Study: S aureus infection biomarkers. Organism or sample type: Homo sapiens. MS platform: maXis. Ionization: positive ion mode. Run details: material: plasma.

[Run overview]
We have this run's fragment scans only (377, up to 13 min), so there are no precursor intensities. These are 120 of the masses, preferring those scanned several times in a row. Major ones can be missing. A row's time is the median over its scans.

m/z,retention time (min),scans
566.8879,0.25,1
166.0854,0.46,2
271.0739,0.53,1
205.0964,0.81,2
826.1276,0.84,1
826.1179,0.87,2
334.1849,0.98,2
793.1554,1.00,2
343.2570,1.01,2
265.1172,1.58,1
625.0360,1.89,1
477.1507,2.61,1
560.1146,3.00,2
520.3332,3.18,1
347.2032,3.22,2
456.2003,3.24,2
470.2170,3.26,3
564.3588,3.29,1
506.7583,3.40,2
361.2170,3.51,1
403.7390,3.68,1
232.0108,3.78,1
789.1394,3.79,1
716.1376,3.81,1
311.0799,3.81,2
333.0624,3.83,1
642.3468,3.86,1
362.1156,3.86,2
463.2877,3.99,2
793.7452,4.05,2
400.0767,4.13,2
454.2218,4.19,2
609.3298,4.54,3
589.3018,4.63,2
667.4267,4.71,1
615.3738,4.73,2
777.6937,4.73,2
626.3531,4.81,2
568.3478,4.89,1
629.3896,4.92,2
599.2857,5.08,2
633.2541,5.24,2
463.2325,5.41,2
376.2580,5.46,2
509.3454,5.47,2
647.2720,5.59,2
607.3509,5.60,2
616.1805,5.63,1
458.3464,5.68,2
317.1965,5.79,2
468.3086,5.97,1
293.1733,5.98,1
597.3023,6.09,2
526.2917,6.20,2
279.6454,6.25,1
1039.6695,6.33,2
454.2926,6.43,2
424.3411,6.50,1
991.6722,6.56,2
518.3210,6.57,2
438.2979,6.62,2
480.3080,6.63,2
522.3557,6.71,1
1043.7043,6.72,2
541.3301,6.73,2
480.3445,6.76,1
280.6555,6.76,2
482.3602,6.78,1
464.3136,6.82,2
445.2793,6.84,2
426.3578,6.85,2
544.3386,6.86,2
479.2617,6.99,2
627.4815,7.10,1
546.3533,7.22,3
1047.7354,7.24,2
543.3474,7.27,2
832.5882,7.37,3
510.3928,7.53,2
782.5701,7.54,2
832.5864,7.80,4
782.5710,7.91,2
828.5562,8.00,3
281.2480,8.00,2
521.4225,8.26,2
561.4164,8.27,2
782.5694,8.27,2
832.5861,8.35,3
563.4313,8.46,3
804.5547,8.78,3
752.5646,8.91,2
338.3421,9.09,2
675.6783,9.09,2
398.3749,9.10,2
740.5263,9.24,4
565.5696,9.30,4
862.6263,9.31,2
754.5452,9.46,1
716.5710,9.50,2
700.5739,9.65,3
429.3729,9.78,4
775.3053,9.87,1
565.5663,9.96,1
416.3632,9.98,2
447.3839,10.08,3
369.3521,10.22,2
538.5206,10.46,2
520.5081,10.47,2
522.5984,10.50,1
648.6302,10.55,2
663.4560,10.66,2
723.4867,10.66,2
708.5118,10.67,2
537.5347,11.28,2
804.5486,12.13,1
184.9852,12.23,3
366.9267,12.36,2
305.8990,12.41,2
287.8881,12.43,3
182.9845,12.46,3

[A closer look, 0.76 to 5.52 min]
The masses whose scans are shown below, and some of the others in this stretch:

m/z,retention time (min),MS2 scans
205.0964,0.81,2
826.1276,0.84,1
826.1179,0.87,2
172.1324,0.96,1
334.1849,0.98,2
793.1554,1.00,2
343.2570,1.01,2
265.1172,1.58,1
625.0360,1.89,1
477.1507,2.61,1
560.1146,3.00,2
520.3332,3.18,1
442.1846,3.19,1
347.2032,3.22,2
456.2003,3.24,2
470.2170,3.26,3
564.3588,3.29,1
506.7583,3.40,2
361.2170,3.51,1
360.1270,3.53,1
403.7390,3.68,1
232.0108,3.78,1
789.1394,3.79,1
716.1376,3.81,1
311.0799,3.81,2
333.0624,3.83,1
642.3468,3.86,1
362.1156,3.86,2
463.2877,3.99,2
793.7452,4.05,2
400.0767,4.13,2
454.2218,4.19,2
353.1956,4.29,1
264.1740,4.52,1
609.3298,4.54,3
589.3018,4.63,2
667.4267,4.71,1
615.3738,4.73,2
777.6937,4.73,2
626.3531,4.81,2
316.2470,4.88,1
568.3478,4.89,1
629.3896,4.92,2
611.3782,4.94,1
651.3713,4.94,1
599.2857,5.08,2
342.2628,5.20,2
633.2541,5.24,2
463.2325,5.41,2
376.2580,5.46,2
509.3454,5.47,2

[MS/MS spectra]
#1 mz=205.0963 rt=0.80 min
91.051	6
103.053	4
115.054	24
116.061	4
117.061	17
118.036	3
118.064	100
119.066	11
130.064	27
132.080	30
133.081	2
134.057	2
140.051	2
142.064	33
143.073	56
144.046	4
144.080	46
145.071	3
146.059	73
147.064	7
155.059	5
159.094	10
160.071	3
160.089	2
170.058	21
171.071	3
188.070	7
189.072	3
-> [M+H]+, C11H12N2O2, O=C(O)C(N)Cc1c[nH]c2ccccc12, Tryptophan [level 2]. Belongs to Organoheterocyclic compounds > Indoles and derivatives.
Fragment ions: 115.054 C9H7+ loss of C2H6N2O2 | 118.064 C8H8N+ loss of C3H5NO2 | 130.064 C9H8N+ indolylmethyl (quinolinium) | 132.080 C9H10N+ loss of C2H3NO2 | 142.064 C10H8N+ loss of CH5NO2 | 144.080 C10H10N+ loss of CH3NO2 | 146.059 C9H8NO+ loss of C2H5NO | 170.058 C11H8NO+ loss of H2O + NH3 | 188.070 C11H10NO2+ loss of NH3

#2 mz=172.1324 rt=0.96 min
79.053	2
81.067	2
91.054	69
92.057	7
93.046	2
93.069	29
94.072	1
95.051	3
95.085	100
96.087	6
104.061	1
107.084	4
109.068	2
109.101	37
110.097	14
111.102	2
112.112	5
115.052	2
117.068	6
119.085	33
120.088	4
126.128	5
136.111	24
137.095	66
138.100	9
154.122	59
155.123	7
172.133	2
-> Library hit: gabapentin; C9H17NO2; [M+H]+; NCC1(CC(=O)O)CCCCC1. Compound class: Organic acids and derivatives > Carboxylic acids and derivatives.
Fragment ions: 91.054 C7H7+ | 93.069 C7H9+ | 95.085 C7H11+ loss of C2H7NO2 | 109.101 C8H13+ loss of CH5NO2 | 110.097 C7H12N+ loss of C2H6O2 | 112.112 C7H14N+ loss of C2H4O2 | 119.085 C9H11+ loss of 2 H2O + NH3 | 126.128 C8H16N+ loss of CH2O2 | 136.111 C9H14N+ loss of 2 H2O | 137.095 C9H13O+ loss of H2O + NH3 | 154.122 C9H16NO+ loss of H2O | 172.133 precursor

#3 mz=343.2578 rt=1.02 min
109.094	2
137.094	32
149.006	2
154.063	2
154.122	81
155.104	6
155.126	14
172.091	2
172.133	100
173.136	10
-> Comes out with scan 2, and the two masses fit one molecule, C9H17NO2, as [M+H]+ there and [2M+H]+ here. So this ion is probably C18H35N2O4+.
Fragment ions: 137.094 C9H13O+ | 154.122 C9H16NO+ loss of C9H19NO3 | 172.133 C9H18NO2+ loss of C9H17NO2

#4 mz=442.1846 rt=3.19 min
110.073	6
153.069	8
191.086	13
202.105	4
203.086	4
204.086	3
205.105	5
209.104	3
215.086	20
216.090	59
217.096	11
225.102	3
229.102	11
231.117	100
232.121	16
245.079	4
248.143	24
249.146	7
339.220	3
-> Likely formula C24H27NO7 ([M+H]+, ion C24H28NO7+). (p = 0.81). Likely class: Organooxygen compounds.
Fragment ions: 153.069 C12H9+ | 191.086 C15H11+ | 205.105 C9H17O5+ | 215.086 C17H11+ | 229.102 C18H13+ | 231.117 C18H15+ | 248.143 C18H18N+ loss of C6H10O7
Possible structures for C24H27NO7 [M+H]+ (probability): NCCC=C1c2ccccc2CC(OC2OC(C(=O)O)C(O)C(O)C2O)c2ccccc21 0.45 | other 0.55

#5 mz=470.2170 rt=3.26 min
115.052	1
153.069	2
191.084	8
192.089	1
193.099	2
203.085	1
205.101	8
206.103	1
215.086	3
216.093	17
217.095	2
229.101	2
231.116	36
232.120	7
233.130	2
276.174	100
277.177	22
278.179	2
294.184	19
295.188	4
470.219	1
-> Likely formula C26H31NO7 ([M+H]+, ion C26H32NO7+). (p = 0.93). Likely class: Organooxygen compounds.
Fragment ions: 191.084 C15H11+ | 205.101 C16H13+ | 231.116 C18H15+ | 276.174 C20H22N+ loss of C6H10O7 | 294.184 C20H24NO+ loss of C6H8O6 | 470.219 precursor
Possible structures for C26H31NO7 [M+H]+ (probability): CN(C)CCC=C1c2ccccc2CC(OC2OC(C(=O)O)C(O)C(O)C2O)c2ccccc21 (in silico) 0.18 | C[N+](C)(CCC=C1c2ccccc2CC(O)c2ccccc21)C1OC(C(=O)[O-])C(O)C(O)C1O 0.09 | other 0.73

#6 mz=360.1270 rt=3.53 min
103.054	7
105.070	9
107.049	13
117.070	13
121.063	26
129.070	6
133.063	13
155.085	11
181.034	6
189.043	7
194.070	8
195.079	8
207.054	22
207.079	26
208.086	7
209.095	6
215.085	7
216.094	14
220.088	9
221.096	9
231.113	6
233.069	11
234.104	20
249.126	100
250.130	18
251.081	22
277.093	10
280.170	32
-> Mass differences fit SO3 to 280.170. Low-mass fragments fit 155.085 C12H11+, 129.070 C10H9+, 117.070 C9H9+, 105.070 C8H9+, 103.054 C8H7+. Candidate ion formulas, none certain: C19H22NO4S+, score 0.47. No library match.

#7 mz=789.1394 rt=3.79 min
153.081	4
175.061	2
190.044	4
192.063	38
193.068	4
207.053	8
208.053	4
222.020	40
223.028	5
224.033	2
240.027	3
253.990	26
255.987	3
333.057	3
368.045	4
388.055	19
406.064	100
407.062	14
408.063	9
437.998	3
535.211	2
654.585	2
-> Ion formula C32H30F4N6NaO8S2+; adduct and structure open. (p = 0.95) Likely class: Benzimidazoles.

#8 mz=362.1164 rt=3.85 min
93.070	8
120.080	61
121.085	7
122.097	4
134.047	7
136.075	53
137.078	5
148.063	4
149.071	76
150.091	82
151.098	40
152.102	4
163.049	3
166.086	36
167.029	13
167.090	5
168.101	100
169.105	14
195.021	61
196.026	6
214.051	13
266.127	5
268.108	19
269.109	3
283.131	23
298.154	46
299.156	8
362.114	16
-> Formula C17H19N3O4S, ion [M+H]+. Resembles Omeprazole sulfone (Cc1c(CS(=O)(=O)c2nc3cc(OC)ccc3[nH]2)ncc(C)c1OC) but not peak for peak; possibly an isomer. Class: Organoheterocyclic compounds > Benzimidazoles.
Fragment ions: 93.070 C7H9+ | 120.080 C8H10N+ | 122.097 C8H12N+ | 136.075 C8H10NO+ | 149.071 C8H9N2O+ | 150.091 C9H12NO+ | 166.086 C9H12NO2+ loss of C8H8N2O2S | 168.101 C9H14NO2+ loss of C8H6N2O2S | 214.051 C9H12NO3S+ loss of C8H8N2O | 298.154 C17H20N3O2+ loss of O2S | 362.114 precursor

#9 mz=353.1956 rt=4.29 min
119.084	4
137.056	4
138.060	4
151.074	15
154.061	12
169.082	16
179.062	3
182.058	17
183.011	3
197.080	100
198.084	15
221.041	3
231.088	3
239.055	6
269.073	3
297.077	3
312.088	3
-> Likely formula C19H28O6 ([M+H]+, ion C19H29O6+). (p = 0.91).
Fragment ions: 151.074 C9H11O2+ | 197.080 C10H13O4+ loss of C9H16O2 | 239.055 C11H11O6+ loss of C8H18
Possible structures for C19H28O6 [M+H]+ (probability): COC1=C(OC)C(=O)C(CCCCCCCCCC(=O)O)=C(C)C1=O 0.48 | other 0.52

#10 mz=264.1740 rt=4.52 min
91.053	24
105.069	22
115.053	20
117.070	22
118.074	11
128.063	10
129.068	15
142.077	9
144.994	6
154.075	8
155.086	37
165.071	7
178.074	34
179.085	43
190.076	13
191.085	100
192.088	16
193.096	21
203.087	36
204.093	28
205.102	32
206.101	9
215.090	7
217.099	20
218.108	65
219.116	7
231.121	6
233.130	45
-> Ion formula C19H22N+; adduct and structure open. (p = 1.00). Likely class: Dibenzocycloheptenes.
Fragment ions: 91.053 C7H7+ loss of C12H15N | 105.069 C8H9+ loss of C11H13N | 115.053 C9H7+ loss of C10H15N | 117.070 C9H9+ loss of C10H13N | 155.086 C12H11+ loss of C7H11N | 179.085 C14H11+ loss of C5H11N | 191.085 C15H11+ loss of C4H11N | 205.102 C16H13+ loss of C3H9N | 219.116 C17H15+ loss of C2H7N | 233.130 C18H17+ loss of CH5N

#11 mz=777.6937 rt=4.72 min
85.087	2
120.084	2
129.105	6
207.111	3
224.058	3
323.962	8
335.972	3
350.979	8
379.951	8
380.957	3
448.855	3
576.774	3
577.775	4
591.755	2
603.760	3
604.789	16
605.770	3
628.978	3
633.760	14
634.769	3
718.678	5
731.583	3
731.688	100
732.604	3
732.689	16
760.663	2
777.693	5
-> Ion formula C47H94NaO6+; adduct and structure open. (p = 0.92).
Fragment ions: 731.688 C46H92NaO4+ loss of CH2O2 | 777.693 precursor

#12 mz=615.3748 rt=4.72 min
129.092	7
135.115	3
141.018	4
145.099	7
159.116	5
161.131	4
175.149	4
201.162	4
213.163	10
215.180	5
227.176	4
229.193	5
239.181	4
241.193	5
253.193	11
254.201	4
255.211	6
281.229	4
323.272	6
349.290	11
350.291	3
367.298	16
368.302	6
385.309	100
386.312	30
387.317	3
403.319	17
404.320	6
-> Likely formula C32H54O11 ([M+H]+, ion C32H55O11+). (p = 0.94). Likely class: Steroids and steroid derivatives.
Fragment ions: 141.018 C6H5O4+ | 159.116 C12H15+ | 161.131 C12H17+ | 213.163 C16H21+ | 215.180 C16H23+ | 229.193 C17H25+ | 241.193 C18H25+ | 253.193 C19H25+ | 255.211 C19H27+ | 323.272 C24H35+ | 385.309 C26H41O2+ | 403.319 C26H43O3+

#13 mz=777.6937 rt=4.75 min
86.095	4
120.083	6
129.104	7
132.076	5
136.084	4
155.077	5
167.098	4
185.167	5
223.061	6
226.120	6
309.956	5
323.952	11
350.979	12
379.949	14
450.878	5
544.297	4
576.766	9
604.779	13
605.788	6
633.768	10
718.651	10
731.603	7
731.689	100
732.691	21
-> Ion formula C47H94NaO6+; adduct and structure open. (p = 0.92). Likely class: Carboxylic acids and derivatives.
Fragment ions: 731.689 C46H92NaO4+ loss of CH2O2

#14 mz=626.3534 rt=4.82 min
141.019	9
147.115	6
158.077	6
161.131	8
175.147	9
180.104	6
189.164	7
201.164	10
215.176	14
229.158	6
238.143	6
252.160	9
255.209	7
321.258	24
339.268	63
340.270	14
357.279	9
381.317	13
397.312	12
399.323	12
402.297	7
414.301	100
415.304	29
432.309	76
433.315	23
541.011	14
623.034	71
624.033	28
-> Likely formula C32H51NO11 ([M+H]+, ion C32H52NO11+). (p = 0.96). Likely class: Steroids and steroid derivatives.
Fragment ions: 147.115 C11H15+ | 161.131 C12H17+ | 175.147 C13H19+ | 189.164 C14H21+ | 201.164 C15H21+ | 229.158 C16H21O+ | 238.143 C13H20NO3+ | 252.160 C14H22NO3+ | 255.209 C19H27+ | 321.258 C24H33+ | 339.268 C24H35O+ | 357.279 C24H37O2+ | 399.323 C27H43O2+ | 402.297 C25H40NO3+ | 414.301 C26H40NO3+ | 432.309 C26H42NO4+ loss of C6H10O7
Possible structures for C32H51NO11 [M+H]+ (probability): Glycochenodeoxycholic acid 3-glucuronide, CC(CCC(=O)NCC(=O)O)C1CCC2C3C(O)CC4CC(OC5OC(C(=O)O)C(O)C(O)C5O)CCC4(C)C3CCC12C 0.23 | CC(CCC(=O)NCC(=O)O)C1CCC2C3CCC4CC(OC5OC(C(=O)O)C(O)C(O)C5O)CCC4(C)C3CC(O)C12C (in silico) 0.08 | other 0.69

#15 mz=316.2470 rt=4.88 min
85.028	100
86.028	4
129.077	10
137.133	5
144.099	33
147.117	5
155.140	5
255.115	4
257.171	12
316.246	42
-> Ion formula C17H34NO4+; adduct and structure open. (p = 1.00). Likely class: Fatty Acyls.
Fragment ions: 85.028 C4H5O2+ | 137.133 C10H17+ loss of C7H17NO4 | 147.117 C11H15+ | 257.171 C14H25O4+ loss of C3H9N | 316.246 precursor

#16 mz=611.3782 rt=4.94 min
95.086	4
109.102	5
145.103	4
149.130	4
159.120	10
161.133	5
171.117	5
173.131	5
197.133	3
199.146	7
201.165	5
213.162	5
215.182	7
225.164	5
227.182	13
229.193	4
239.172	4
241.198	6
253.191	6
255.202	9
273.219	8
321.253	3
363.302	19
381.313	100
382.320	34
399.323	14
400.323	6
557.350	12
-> Ion formula C33H55O10+; adduct and structure open. (p = 0.98). Likely class: Steroids and steroid derivatives.
Fragment ions: 95.086 C7H11+ | 109.102 C8H13+ | 161.133 C12H17+ | 171.117 C13H15+ | 173.131 C13H17+ | 199.146 C15H19+ | 201.165 C15H21+ | 213.162 C16H21+ | 225.164 C17H21+ | 273.219 C19H29O+ | 381.313 C27H41O+ | 399.323 C27H43O2+

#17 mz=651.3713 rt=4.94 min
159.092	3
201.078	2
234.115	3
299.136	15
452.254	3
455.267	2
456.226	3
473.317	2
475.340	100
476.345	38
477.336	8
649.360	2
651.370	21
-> Likely formula C33H56O11 ([M+Na]+, ion C33H56NaO11+). (p = 0.92). Likely class: Steroids and steroid derivatives.
Possible structures for C33H56O11 [M+Na]+ (probability): CC(CC(CC(C)(C)O)OC1OC(C(=O)O)C(O)C(O)C1O)C1CCC2C3C(O)CC4CC(O)CCC4(C)C3CC(O)C12C 0.10 | other 0.90

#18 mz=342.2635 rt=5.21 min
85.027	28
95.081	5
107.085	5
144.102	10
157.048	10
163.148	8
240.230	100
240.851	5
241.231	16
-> Ion formula C19H36NO4+; adduct and structure open. (p = 1.00). Likely class: Fatty Acyls.
Fragment ions: 85.027 C4H5O2+ | 107.085 C8H11+ | 144.102 C7H14NO2+ loss of C12H22O2 | 157.048 C7H9O4+ loss of C12H27N | 163.148 C12H19+ loss of C7H17NO4 | 240.230 C15H30NO+ loss of C4H6O3

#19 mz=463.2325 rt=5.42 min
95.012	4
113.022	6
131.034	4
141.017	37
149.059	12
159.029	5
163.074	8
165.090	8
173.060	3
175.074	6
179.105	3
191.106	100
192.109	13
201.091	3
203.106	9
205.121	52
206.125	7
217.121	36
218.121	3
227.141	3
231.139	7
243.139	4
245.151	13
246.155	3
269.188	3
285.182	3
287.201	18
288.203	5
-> Ion formula C25H35O8+; adduct and structure open. (p = 0.98).
Fragment ions: 95.012 C5H3O2+ | 113.022 C5H5O3+ | 141.017 C6H5O4+ | 149.059 C9H9O2+ | 159.029 C6H7O5+ | 163.074 C10H11O2+ | 165.090 C10H13O2+ | 175.074 C11H11O2+ | 191.106 C12H15O2+ | 203.106 C13H15O2+ | 205.121 C13H17O2+ | 217.121 C14H17O2+ | 231.139 C15H19O2+ | 245.151 C16H21O2+ | 287.201 C19H27O2+ loss of C6H8O6

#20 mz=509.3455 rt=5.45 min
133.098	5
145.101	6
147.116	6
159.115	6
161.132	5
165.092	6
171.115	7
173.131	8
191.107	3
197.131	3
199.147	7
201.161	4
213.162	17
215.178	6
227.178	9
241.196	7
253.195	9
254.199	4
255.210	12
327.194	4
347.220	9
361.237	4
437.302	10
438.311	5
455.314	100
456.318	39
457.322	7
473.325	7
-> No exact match. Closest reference: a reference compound, COC(=O)C(CO)CCCC(C)C1CCC2C3C(O)CC4CC(O)CCC4(C)C3CC(O)C12C ([M+H]+ 481.3524), shifted by +27.9949 (+CO). Likely C29H48O7, observed as [M+H]+. The scaffold is a hypothesis.
Fragment ions: 145.101 C11H13+ | 147.116 C11H15+ | 159.115 C12H15+ | 161.132 C12H17+ | 171.115 C13H15+ | 173.131 C13H17+ | 197.131 C15H17+ | 199.147 C15H19+ | 213.162 C16H21+ | 215.178 C16H23+ | 227.178 C17H23+ | 253.195 C19H25+ | 255.210 C19H27+ | 347.220 C21H31O4+ loss of C8H18O3 | 361.237 C22H33O4+ loss of C7H16O3 | 455.314 C29H43O4+ loss of 3 H2O | 473.325 C29H45O5+ loss of 2 H2O

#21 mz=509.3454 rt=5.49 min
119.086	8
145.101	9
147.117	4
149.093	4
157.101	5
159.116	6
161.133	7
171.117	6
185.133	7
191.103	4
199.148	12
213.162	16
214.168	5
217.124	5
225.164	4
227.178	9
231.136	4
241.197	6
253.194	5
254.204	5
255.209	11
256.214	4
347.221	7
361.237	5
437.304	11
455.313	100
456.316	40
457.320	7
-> Likely formula C29H48O7 ([M+H]+, ion C29H49O7+). (p = 0.88). Likely class: Steroids and steroid derivatives.
Fragment ions: 119.086 C9H11+ | 145.101 C11H13+ | 147.117 C11H15+ | 157.101 C12H13+ | 159.116 C12H15+ | 161.133 C12H17+ | 171.117 C13H15+ | 199.148 C15H19+ | 213.162 C16H21+ | 225.164 C17H21+ | 227.178 C17H23+ | 231.136 C15H19O2+ | 253.194 C19H25+ | 255.209 C19H27+ | 347.221 C21H31O4+ loss of C8H18O3 | 361.237 C22H33O4+ loss of C7H16O3 | 437.304 C29H41O3+ | 455.313 C29H43O4+ loss of 3 H2O
Possible structures for C29H48O7 [M+H]+ (probability): CC(CCCC(CCC(=O)O)C(=O)O)C1CCC2C3C(O)CC4CC(O)CCC4(C)C3CC(O)C12C 0.50 | CC(CCCC(CCC(=O)O)C(=O)O)C1CCC2C3C(O)CC4CCC(O)CC4(C)C3CC(O)C12C 0.04 | CC(CCC1(C(C)C(=O)O)OCCO1)C1CCC2C3C(O)CC4CC(O)CCC4(C)C3CC(O)C12C 0.03 | other 0.43

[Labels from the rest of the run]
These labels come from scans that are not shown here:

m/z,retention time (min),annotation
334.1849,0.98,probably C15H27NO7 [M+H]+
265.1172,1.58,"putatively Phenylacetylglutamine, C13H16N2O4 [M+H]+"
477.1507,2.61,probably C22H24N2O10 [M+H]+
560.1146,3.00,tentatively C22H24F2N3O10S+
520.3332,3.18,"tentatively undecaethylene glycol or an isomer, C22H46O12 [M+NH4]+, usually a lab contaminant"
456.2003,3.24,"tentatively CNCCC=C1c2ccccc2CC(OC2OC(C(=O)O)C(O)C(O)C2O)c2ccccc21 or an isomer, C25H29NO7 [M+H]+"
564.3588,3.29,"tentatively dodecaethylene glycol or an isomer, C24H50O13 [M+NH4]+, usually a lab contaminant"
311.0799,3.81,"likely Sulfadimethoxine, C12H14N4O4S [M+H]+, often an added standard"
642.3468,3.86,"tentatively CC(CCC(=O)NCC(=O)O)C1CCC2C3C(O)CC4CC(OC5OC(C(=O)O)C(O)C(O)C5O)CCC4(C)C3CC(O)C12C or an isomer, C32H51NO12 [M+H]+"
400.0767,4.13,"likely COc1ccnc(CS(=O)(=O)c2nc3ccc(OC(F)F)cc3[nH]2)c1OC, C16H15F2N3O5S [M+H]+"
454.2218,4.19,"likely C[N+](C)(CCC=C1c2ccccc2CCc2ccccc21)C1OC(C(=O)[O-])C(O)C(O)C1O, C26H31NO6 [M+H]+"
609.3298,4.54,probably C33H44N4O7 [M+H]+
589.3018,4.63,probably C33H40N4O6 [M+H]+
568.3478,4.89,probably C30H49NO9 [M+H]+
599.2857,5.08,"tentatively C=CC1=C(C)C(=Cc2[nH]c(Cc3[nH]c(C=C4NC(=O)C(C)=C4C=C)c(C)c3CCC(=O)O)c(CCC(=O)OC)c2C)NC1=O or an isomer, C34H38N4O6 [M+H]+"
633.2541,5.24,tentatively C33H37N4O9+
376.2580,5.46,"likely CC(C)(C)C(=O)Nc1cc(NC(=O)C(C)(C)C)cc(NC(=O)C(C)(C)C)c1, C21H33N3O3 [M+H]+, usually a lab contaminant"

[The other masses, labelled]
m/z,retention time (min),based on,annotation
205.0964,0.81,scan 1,"putatively Tryptophan, C11H12N2O2 [M+H]+"
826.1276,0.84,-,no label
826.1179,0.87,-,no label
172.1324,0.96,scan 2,"putatively gabapentin, C9H17NO2 [M+H]+"
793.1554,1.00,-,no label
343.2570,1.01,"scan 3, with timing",probably [2M+H]+ of the molecule that gives 172.1324 (putatively gabapentin)
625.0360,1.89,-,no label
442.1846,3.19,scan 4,probably C24H27NO7 [M+H]+
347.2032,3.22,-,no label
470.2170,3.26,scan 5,probably C26H31NO7 [M+H]+
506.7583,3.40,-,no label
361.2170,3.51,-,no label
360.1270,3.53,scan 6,no label
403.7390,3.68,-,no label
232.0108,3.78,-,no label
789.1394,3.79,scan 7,C32H30F4N6NaO8S2+
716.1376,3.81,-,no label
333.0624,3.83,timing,"probably [M+Na]+ of the molecule that gives 311.0799 (likely Sulfadimethoxine), often an added standard"
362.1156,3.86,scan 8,"tentatively Omeprazole sulfone or an isomer, C17H19N3O4S [M+H]+"
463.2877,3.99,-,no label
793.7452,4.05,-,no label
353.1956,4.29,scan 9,probably C19H28O6 [M+H]+
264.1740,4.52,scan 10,C19H22N+
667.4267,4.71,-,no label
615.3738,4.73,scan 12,probably C32H54O11 [M+H]+
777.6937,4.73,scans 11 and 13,C47H94NaO6+
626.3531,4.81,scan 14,probably C32H51NO11 [M+H]+
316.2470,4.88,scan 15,C17H34NO4+
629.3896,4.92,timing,probably [M+H]+ of the molecule that gives 651.3713 (C33H56O11)
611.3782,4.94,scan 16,C33H55O10+
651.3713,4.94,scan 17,probably C33H56O11 [M+Na]+
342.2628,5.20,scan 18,C19H36NO4+
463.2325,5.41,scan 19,C25H35O8+
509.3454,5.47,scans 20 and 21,probably C29H48O7 [M+H]+

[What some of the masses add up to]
- At 0.96 min, 2 masses probably come from one molecule, putatively gabapentin (C9H17NO2): 172.1324 [M+H]+ and 343.2570 [2M+H]+.
- At 3.81 min, 2 masses probably come from one molecule, likely Sulfadimethoxine (C12H14N4O4S), often an added standard: 311.0799 [M+H]+ and 333.0624 [M+Na]+.
- At 4.94 min, 2 masses probably come from one molecule, C33H56O11: 651.3713 [M+Na]+ and 629.3896 [M+H]+.